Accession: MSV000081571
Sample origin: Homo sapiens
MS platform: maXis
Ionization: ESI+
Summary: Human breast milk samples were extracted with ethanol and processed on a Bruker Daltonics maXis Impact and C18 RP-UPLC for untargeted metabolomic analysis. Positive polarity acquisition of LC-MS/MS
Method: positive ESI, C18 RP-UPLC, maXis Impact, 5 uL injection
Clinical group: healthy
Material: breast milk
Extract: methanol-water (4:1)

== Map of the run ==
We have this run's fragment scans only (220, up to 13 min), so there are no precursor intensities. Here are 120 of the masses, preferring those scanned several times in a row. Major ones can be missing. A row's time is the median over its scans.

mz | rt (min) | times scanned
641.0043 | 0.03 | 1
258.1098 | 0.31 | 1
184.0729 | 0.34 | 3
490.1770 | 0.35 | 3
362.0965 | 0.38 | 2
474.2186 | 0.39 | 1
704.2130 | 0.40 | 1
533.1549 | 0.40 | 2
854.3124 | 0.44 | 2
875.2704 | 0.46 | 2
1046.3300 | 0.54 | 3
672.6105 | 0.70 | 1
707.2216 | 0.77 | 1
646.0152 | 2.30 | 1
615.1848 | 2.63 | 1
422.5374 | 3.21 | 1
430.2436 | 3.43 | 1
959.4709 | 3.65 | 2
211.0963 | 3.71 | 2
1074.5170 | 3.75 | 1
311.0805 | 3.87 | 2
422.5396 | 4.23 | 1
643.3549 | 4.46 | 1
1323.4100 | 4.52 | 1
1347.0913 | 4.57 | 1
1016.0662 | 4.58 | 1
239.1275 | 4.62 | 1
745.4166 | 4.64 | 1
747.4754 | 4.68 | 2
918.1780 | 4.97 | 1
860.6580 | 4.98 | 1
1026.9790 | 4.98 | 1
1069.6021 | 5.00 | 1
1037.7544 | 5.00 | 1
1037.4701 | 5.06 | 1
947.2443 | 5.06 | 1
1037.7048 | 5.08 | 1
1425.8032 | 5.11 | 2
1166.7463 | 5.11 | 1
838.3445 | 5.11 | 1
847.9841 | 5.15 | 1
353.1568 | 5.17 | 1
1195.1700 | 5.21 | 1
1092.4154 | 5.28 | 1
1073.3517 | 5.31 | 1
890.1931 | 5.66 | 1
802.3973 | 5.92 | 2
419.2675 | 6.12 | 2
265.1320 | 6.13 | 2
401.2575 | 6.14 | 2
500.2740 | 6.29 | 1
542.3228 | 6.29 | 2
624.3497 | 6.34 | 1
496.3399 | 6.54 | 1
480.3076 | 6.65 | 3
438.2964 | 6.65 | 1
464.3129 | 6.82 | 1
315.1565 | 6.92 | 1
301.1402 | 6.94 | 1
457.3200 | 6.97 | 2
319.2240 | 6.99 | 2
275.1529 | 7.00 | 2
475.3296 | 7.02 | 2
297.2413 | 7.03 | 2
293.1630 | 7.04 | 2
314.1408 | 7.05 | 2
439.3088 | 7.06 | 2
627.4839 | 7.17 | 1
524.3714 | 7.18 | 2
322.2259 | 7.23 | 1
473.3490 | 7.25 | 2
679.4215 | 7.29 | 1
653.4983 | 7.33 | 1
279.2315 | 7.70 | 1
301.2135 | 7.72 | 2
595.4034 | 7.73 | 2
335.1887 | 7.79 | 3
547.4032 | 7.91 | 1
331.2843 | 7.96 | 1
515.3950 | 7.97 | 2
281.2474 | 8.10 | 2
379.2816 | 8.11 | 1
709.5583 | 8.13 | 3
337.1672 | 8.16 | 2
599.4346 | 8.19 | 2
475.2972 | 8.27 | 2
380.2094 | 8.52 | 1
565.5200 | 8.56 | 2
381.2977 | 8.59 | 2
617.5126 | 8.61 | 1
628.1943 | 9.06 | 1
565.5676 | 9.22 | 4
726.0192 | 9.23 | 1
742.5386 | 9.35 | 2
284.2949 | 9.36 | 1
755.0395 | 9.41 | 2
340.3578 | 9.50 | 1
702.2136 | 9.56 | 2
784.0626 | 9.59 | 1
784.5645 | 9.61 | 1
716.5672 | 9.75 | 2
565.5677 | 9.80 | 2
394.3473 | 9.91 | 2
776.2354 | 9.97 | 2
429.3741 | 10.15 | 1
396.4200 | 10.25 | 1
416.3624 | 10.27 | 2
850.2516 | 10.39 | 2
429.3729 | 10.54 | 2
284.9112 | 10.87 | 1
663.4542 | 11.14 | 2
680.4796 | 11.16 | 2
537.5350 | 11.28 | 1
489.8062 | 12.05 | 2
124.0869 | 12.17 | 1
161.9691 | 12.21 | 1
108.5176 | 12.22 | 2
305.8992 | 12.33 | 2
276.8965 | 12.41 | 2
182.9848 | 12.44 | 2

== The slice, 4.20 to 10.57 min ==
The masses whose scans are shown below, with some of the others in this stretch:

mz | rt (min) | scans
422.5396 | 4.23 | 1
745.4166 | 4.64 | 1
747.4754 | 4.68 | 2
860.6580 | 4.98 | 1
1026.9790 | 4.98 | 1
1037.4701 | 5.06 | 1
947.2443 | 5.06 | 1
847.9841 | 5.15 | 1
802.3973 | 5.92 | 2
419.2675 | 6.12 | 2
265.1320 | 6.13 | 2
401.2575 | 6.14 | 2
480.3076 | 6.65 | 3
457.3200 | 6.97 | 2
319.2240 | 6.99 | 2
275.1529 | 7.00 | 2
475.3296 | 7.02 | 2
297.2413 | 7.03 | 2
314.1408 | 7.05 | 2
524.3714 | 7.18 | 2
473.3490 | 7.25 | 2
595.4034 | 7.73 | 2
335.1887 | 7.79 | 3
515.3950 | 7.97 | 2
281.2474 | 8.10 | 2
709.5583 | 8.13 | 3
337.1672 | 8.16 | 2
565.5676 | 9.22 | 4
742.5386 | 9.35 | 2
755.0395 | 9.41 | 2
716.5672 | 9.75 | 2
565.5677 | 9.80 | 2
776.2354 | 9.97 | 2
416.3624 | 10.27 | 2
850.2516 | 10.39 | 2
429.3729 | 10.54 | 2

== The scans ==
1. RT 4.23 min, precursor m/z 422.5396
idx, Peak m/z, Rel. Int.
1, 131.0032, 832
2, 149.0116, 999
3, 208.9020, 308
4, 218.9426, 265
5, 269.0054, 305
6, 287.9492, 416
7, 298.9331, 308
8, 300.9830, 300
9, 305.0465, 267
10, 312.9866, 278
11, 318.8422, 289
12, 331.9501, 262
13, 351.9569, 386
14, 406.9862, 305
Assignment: Likely inorganic or metal-containing ion.

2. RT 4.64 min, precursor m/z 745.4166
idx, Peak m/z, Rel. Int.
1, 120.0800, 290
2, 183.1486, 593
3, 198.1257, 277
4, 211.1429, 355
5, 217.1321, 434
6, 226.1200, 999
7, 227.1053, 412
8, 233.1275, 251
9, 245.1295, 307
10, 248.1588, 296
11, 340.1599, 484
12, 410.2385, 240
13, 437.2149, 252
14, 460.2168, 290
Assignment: Fragments with one fitting formula: 120.0800 C8H10N+. Often a marker: 120.0800 (phenylalanine immonium); isomers are possible.

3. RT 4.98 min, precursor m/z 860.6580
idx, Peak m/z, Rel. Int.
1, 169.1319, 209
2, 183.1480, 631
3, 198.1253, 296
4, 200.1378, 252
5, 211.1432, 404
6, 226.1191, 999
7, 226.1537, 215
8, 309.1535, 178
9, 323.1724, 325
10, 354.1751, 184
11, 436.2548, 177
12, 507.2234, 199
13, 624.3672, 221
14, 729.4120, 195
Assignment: Not annotated.

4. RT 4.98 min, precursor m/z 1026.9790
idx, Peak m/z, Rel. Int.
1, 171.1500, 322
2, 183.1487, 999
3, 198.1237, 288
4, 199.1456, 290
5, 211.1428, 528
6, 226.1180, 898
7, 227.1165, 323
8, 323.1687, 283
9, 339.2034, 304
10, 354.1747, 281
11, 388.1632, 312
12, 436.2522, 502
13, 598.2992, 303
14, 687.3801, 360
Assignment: Fragments with one fitting formula: 171.1500 C9H19N2O+.

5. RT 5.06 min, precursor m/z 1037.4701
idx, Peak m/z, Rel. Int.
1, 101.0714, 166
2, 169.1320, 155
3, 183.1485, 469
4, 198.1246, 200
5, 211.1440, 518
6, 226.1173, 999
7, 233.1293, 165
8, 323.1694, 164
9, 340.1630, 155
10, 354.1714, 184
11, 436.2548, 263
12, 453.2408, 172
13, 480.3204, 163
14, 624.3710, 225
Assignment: Fragments with one fitting formula: 101.0714 C4H9N2O+.

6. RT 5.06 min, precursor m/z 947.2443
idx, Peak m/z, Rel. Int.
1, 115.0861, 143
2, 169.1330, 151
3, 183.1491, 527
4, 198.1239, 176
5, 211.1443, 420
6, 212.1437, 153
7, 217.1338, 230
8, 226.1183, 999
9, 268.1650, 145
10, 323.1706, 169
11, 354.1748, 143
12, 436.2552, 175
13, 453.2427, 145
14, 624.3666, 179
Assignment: Fragments with one fitting formula: 115.0861 C5H11N2O+.

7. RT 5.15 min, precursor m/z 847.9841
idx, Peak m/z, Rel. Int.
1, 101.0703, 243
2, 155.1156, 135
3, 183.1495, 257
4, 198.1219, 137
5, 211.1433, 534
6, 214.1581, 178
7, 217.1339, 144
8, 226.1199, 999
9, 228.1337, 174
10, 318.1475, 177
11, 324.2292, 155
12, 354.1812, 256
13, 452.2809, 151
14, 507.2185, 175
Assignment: Fragments with one fitting formula: 101.0703 C4H9N2O+.

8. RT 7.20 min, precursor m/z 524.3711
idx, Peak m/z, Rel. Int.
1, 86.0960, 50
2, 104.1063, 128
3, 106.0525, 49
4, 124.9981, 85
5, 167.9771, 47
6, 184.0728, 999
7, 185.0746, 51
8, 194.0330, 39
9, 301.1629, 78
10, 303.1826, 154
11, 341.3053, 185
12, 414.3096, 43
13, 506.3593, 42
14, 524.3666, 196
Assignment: LPC 18:0, C26H54NO7P, [M+H]+; lysophosphatidylcholine by its class-specific fragments.
Peak assignments: 524.3666 C26H55NO7P+ precursor; 506.3593 C26H53NO6P+ (loss of H2O); 341.3053 C21H41O3+ (loss of C5H14NO4P); 184.0728 C5H15NO4P+; 104.1063 C5H14NO+; 86.0960 C5H12N+

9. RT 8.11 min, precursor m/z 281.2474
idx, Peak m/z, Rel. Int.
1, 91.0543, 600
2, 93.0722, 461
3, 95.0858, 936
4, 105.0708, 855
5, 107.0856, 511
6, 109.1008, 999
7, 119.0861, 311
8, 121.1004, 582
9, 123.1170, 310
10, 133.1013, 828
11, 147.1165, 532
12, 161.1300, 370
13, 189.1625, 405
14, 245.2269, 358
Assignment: Ion formula C18H33O2+; adduct and structure open.
Peak assignments: 245.2269 C18H29+ (loss of 2 H2O); 147.1165 C11H15+; 133.1013 C10H13+; 123.1170 C9H15+ (loss of C9H18O2); 121.1004 C9H13+ (loss of C9H20O2); 119.0861 C9H11+; 109.1008 C8H13+ (loss of C10H20O2); 107.0856 C8H11+ (loss of C10H22O2); 105.0708 C8H9+; 95.0858 C7H11+ (loss of C11H22O2); 91.0543 C7H7+

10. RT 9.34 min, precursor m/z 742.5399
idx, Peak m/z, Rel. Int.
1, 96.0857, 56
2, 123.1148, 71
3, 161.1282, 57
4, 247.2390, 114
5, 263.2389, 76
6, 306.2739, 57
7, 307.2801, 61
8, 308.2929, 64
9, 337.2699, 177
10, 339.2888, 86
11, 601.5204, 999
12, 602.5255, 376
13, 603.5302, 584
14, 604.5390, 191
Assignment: Level 3: PE 36:3 | C41H76NO8P | [M+H]+.
Peak assignments: 601.5204 C39H69O4+ (loss of C2H8NO4P); 339.2888 C21H39O3+

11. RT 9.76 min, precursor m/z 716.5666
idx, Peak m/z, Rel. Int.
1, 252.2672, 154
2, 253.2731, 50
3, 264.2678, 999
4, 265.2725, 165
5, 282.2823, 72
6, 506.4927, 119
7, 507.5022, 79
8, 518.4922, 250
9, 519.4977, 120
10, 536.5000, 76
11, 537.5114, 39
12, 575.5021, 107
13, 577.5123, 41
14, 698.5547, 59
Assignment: Ion C40H78NO9+, likely [M+H]+ of C40H77NO9; structure open. Likely class: Sphingolipids.
Peak assignments: 698.5547 C40H76NO8+ (loss of H2O); 575.5021 C37H67O4+; 518.4922 C34H64NO2+ (loss of C6H14O7); 506.4927 C33H64NO2+; 264.2678 C18H34N+; 252.2672 C17H34N+

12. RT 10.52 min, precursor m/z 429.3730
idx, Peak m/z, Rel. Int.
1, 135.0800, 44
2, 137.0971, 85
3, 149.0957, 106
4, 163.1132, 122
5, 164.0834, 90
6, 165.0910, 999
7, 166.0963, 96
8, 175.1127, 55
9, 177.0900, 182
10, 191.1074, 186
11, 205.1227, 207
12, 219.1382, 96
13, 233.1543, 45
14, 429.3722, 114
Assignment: Ion formula C29H49O2+; adduct and structure open. Likely class: Prenol lipids.
Structure candidates for C29H48O2 [M+H]+, most likely first: Cc1c(C)c2c(c(C)c1O)CCC(C)(C=CCC(C)CCCC(C)CCCC(C)C)O2: 26%; none of these: 74%
Peak assignments: 429.3722 C29H49O2+ precursor; 233.1543 C15H21O2+ (loss of C14H28); 219.1382 C14H19O2+; 205.1227 C13H17O2+; 191.1074 C12H15O2+; 177.0900 C11H13O2+; 175.1127 C12H15O+; 165.0910 C10H13O2+; 149.0957 C10H13O+; 135.0800 C9H11O+

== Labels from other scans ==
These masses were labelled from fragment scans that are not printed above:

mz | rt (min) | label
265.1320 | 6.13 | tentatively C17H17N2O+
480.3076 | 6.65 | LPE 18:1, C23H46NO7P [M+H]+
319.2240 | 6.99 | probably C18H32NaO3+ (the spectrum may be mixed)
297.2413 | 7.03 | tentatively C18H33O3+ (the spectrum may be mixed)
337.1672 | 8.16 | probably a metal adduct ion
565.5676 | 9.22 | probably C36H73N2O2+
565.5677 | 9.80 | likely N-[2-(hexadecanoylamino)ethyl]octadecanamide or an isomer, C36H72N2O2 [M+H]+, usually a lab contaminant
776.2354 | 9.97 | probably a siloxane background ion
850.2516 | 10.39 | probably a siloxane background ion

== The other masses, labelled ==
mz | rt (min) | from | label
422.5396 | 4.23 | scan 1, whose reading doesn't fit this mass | unassigned
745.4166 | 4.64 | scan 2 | unassigned
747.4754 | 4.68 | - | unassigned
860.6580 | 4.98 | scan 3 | unassigned
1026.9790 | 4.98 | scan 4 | unassigned
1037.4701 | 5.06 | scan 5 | unassigned
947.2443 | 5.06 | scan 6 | unassigned
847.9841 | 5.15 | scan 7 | unassigned
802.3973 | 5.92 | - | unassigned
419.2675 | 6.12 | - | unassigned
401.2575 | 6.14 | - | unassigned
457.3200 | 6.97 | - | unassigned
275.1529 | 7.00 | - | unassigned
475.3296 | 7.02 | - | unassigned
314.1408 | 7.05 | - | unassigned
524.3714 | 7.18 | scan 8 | LPC 18:0, C26H54NO7P [M+H]+
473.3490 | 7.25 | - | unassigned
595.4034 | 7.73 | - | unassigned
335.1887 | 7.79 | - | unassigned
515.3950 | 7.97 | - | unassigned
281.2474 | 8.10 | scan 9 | C18H33O2+
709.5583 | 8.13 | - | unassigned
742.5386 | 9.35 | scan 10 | PE 36:3, C41H76NO8P [M+H]+
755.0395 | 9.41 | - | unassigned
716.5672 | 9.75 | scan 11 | probably C40H77NO9 [M+H]+
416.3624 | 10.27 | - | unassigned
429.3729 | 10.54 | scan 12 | C29H49O2+